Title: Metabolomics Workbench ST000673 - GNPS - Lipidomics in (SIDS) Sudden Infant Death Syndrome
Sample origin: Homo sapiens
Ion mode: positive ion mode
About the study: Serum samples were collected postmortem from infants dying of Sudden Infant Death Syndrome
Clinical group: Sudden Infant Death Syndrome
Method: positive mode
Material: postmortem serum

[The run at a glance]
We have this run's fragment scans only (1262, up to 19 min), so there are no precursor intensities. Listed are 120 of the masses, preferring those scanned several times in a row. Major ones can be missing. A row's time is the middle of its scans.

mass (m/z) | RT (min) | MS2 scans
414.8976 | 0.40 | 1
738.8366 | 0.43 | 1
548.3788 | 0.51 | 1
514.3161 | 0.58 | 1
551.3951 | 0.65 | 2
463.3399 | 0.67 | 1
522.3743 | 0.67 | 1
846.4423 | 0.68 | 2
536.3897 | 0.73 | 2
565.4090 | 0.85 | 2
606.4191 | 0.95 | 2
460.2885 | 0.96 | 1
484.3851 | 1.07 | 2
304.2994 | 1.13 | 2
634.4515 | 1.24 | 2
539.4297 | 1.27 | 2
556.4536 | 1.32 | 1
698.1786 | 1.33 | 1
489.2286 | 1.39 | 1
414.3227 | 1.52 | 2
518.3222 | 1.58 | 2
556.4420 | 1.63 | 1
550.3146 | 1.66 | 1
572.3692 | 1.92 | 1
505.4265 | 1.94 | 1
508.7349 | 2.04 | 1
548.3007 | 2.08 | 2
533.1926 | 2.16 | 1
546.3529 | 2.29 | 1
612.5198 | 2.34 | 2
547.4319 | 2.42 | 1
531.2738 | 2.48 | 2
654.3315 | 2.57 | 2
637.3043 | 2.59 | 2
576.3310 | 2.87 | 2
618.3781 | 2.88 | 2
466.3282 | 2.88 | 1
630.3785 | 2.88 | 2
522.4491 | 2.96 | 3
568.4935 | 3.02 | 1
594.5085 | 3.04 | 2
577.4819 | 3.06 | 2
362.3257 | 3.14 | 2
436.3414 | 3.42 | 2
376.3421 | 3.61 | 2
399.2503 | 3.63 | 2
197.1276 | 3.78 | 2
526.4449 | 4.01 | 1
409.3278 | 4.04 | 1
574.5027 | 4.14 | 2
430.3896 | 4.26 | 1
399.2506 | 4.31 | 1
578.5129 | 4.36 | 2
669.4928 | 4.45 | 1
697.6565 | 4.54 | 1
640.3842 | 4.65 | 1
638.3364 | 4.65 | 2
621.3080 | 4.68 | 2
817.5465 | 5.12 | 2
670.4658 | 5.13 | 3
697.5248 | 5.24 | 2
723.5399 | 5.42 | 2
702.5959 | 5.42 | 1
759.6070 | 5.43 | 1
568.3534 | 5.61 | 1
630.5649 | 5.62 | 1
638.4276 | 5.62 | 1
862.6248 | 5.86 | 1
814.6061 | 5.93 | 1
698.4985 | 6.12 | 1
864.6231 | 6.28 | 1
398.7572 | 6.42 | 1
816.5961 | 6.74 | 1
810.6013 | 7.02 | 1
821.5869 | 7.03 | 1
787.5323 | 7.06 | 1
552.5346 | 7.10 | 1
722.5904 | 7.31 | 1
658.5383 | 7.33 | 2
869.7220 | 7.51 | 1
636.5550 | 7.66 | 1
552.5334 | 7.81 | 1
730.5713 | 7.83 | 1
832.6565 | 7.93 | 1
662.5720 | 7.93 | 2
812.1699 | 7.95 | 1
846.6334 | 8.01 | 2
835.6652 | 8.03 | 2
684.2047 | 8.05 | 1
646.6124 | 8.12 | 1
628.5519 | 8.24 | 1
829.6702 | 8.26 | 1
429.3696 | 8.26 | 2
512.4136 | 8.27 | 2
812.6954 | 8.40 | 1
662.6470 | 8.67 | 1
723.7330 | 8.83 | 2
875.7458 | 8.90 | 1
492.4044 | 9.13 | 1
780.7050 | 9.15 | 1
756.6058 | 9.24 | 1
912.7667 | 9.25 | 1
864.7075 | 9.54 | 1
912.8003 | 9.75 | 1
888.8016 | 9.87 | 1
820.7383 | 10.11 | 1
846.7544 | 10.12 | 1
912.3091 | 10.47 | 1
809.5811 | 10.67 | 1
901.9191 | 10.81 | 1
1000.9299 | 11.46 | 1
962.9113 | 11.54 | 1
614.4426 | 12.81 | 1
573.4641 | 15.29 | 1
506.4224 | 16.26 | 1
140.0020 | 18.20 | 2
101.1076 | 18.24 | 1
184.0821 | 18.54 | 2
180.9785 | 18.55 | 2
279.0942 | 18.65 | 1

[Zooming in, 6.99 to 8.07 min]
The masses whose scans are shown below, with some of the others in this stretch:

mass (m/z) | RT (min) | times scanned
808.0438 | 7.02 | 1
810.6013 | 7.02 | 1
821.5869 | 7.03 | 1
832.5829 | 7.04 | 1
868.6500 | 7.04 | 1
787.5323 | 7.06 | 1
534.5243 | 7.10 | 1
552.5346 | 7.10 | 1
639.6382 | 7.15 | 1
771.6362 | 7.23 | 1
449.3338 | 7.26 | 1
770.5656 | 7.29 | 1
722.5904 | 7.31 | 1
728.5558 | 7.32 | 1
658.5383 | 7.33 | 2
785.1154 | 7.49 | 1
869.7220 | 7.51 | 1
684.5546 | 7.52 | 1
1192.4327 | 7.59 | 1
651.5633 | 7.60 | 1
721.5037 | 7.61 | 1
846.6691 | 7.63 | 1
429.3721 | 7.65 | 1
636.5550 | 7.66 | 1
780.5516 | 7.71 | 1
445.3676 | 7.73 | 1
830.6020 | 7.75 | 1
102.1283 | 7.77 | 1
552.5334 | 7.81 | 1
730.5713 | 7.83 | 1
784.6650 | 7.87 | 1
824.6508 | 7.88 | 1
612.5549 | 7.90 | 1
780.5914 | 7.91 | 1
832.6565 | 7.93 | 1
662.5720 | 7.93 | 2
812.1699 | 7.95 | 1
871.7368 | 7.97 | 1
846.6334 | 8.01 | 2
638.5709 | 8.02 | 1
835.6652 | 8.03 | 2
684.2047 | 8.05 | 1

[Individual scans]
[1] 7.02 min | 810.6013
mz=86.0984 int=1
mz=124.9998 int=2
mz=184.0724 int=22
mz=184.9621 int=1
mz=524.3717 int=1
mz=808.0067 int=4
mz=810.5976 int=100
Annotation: phosphatidylcholine; PC 38:4; C46H84NO8P; [M+H]+.
Assigned peaks:
  124.9998 C2H6O4P+
  184.0724 C5H15NO4P+
  524.3717 C26H55NO7P+
  810.5976 C46H85NO8P+ (precursor)

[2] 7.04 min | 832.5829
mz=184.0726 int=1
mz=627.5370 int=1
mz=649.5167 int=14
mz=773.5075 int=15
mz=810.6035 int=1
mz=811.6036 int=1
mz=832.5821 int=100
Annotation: Comes out with scan 1, and the two masses fit one molecule, C46H84NO8P, as [M+H]+ there and [M+Na]+ here. That would make the ion C46H84NNaO8P+.
Assigned peaks:
  773.5075 C43H75NaO8P+ (loss of C3H9N)
  832.5821 C46H84NNaO8P+ (precursor)

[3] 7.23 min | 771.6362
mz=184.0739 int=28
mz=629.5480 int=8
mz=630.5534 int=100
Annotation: Best ion formula, uncertain: C44H88N2O6P+.

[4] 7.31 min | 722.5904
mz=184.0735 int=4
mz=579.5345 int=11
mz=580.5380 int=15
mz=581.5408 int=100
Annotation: Best ion formula, uncertain: C40H83NO7P+. The selected precursor is its M+2 isotope peak. (p = 0.50)

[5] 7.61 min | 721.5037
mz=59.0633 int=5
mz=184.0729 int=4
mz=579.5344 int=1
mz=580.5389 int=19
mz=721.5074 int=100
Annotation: Best ion formula, uncertain: C44H70N2O4P+. This ion alone may not settle the call.

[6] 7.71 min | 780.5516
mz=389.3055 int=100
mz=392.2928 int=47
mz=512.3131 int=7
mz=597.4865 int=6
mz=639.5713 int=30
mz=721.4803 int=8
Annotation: Likely formula C44H78NO8P ([M+H]+, ion C44H79NO8P+). (p = 0.79).
Assigned peaks:
  389.3055 C25H41O3+
  512.3131 C27H47NO6P+
  639.5713 C43H75O3+ (loss of CH4NO5P)
  721.4803 C41H70O8P+ (loss of C3H9N)

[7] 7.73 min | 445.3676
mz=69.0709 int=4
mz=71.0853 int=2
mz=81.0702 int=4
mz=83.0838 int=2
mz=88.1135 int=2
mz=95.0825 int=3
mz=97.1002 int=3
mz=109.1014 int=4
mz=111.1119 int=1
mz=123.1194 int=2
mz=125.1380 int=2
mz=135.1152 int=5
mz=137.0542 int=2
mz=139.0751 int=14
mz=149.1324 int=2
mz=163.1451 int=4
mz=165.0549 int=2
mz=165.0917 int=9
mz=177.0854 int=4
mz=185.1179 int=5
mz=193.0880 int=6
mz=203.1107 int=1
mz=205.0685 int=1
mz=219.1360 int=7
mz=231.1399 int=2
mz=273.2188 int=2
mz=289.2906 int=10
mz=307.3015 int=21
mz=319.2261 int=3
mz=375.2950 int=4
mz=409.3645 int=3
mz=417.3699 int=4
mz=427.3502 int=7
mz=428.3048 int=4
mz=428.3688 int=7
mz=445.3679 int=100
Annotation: Best ion formula, uncertain: C29H49O3+. (p = 0.77).
Candidates for C29H48O3 [M+H]+, with the chance of each:
  CC(=O)OCC12CC3OC3CC1CCC1C3CCC(C(C)CCCC(C)C)C3(C)CCC12 (7%)
  CC(C)CCCC(C)C1CCC2C3CC=C4CC(O)(CC(=O)O)CCC4(C)C3CCC12C (4%)
  other (89%)
Assigned peaks:
  69.0709 C5H9+
  71.0853 C5H11+
  81.0702 C6H9+
  97.1002 C7H13+
  109.1014 C8H13+
  139.0751 C8H11O2+
  149.1324 C11H17+
  165.0549 C9H9O3+
  165.0917 C10H13O2+
  185.1179 C10H17O3+
  231.1399 C15H19O2+
  289.2906 C21H37+ (loss of C8H12O3)
  307.3015 C21H39O+ (loss of C8H10O2)
  319.2261 C20H31O3+ (loss of C9H18)
  417.3699 C28H49O2+ (loss of CO)
  445.3679 C29H49O3+ (precursor)

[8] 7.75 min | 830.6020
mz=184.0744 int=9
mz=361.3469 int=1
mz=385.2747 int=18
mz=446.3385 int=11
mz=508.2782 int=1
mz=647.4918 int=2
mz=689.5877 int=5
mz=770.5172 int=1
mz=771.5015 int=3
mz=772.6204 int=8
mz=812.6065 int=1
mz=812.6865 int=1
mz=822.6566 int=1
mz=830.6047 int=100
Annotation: Best ion formula, uncertain: C49H85NO7P+. A better scan would help confirm this. (p = 0.72).
Assigned peaks:
  361.3469 C25H45O+
  689.5877 C47H77O3+ (loss of C2H8NO4P)
  830.6047 C49H85NO7P+ (precursor)

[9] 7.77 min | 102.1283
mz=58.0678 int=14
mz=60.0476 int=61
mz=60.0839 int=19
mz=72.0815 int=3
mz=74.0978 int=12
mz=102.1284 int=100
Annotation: Likely formula C6H15N ([M+H]+, ion C6H16N+).

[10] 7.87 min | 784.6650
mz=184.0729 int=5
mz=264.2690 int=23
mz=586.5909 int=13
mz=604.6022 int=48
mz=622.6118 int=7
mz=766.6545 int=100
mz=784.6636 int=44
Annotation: Likely formula C46H89NO8 ([M+H]+, ion C46H90NO8+). (p = 1.00).
Assigned peaks:
  264.2690 C18H34N+
  586.5909 C40H76NO+ (loss of C6H14O7)
  604.6022 C40H78NO2+ (loss of C6H12O6)
  622.6118 C40H80NO3+ (loss of C6H10O5)
  766.6545 C46H88NO7+ (loss of H2O)
  784.6636 C46H90NO8+ (precursor)

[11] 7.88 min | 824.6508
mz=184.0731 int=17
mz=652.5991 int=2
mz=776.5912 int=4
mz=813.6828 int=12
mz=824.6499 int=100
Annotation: ether phosphatidylcholine; PC O-40:4; C48H90NO7P; [M+H]+. Only the total of carbons and double bonds is known.
Assigned peaks:
  184.0731 C5H15NO4P+
  652.5991 C44H78NO2+
  776.5912 C46H83NO6P+
  824.6499 C48H91NO7P+ (precursor)

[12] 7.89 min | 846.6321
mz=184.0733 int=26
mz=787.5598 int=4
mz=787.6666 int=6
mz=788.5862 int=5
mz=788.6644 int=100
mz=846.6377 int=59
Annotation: Best ion formula, uncertain: C48H90NNaO7P+. This ion alone may not settle the call. Much of the strong signal is not assigned to this ion.

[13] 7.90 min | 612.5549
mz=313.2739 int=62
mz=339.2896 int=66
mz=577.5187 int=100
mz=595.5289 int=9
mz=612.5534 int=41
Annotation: Lipid: DG 16:0_18:1 (C37H70O5, [M+NH4]+).
Assigned peaks:
  313.2739 C19H37O3+
  339.2896 C21H39O3+
  577.5187 C37H69O4+ (loss of H2O + NH3)
  595.5289 C37H71O5+ (loss of NH3)
  612.5534 C37H74NO5+ (precursor)

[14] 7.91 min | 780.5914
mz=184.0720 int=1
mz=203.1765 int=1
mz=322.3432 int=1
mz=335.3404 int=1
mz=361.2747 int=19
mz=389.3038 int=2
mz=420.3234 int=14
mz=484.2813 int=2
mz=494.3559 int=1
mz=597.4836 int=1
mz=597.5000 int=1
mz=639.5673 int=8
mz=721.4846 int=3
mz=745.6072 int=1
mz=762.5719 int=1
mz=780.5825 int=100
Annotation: Level 3: C45H82NO7P | [M+H]+ | PE O-40:5 or isomer.
Assigned peaks:
  184.0720 C5H15NO4P+
  361.2747 C23H37O3+
  484.2813 C25H43NO6P+
  780.5825 C45H83NO7P+ (precursor)

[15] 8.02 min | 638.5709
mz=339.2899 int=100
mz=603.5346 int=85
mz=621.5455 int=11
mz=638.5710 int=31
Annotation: The fragments point to diacylglycerol: DG 18:1_18:1, C39H72O5, [M+NH4]+.
Assigned peaks:
  339.2899 C21H39O3+
  603.5346 C39H71O4+ (loss of H2O + NH3)
  621.5455 C39H73O5+ (loss of NH3)
  638.5710 C39H76NO5+ (precursor)

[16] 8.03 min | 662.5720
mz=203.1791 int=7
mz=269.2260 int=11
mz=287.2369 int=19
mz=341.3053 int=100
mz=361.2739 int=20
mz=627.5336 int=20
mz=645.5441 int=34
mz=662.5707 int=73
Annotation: DG 18:0_20:4, C41H72O5, [M+NH4]+; diacylglycerol by its class-specific fragments.
Assigned peaks:
  203.1791 C15H23+
  269.2260 C20H29+
  287.2369 C20H31O+
  341.3053 C21H41O3+
  361.2739 C23H37O3+
  627.5336 C41H71O4+ (loss of H2O + NH3)
  645.5441 C41H73O5+ (loss of NH3)
  662.5707 C41H76NO5+ (precursor)

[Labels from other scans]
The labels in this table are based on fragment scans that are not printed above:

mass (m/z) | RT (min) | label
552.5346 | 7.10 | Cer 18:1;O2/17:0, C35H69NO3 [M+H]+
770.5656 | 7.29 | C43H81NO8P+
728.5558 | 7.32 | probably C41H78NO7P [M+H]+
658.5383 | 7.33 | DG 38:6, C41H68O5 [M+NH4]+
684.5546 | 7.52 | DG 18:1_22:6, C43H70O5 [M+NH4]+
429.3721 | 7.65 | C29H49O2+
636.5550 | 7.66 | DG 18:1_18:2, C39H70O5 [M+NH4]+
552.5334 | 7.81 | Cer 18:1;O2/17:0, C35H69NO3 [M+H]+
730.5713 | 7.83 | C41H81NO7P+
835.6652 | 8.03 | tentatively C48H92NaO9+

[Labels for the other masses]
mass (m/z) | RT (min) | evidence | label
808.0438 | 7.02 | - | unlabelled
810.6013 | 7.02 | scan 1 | PC 38:4, C46H84NO8P [M+H]+
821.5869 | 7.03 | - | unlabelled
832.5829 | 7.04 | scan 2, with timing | probably [M+Na]+ of the molecule that gives 810.6013 (PC 38:4)
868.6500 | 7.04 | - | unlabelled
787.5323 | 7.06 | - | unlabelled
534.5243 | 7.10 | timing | probably [M+H-H2O]+ of the molecule that gives 552.5346 (Cer 18:1;O2/17:0)
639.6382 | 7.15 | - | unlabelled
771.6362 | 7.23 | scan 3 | tentatively C44H88N2O6P+
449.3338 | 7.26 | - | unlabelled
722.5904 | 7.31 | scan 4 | perhaps an isotope peak of C40H83NO7P+
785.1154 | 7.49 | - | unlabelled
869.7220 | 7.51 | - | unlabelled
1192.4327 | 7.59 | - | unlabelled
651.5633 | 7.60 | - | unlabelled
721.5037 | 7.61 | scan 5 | tentatively C44H70N2O4P+
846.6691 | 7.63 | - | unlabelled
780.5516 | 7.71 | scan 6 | probably C44H78NO8P [M+H]+
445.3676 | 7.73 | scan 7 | tentatively C29H49O3+
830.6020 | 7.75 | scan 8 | tentatively C49H85NO7P+
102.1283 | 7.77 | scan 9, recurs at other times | probably C6H15N [M+H]+ (perhaps background, or a peak's tail)
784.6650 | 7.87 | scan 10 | probably C46H89NO8 [M+H]+
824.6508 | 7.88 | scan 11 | PC O-40:4, C48H90NO7P [M+H]+
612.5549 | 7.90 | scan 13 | DG 16:0_18:1, C37H70O5 [M+NH4]+
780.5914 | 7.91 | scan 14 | tentatively PE O-40:5 or an isomer, C45H82NO7P [M+H]+
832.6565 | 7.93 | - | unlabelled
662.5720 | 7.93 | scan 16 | DG 18:0_20:4, C41H72O5 [M+NH4]+
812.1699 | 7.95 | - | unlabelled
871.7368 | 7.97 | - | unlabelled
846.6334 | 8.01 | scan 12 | tentatively C48H90NNaO7P+ (the spectrum may be mixed)
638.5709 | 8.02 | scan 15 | DG 18:1_18:1, C39H72O5 [M+NH4]+
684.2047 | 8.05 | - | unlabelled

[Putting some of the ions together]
- At 7.02 min, 2 masses probably come from one molecule, PC 38:4 (C46H84NO8P): 810.6013 [M+H]+ and 832.5829 [M+Na]+.
- At 7.10 min, 2 masses probably come from one molecule, Cer 18:1;O2/17:0 (C35H69NO3): 552.5346 [M+H]+ and 534.5243 [M+H-H2O]+.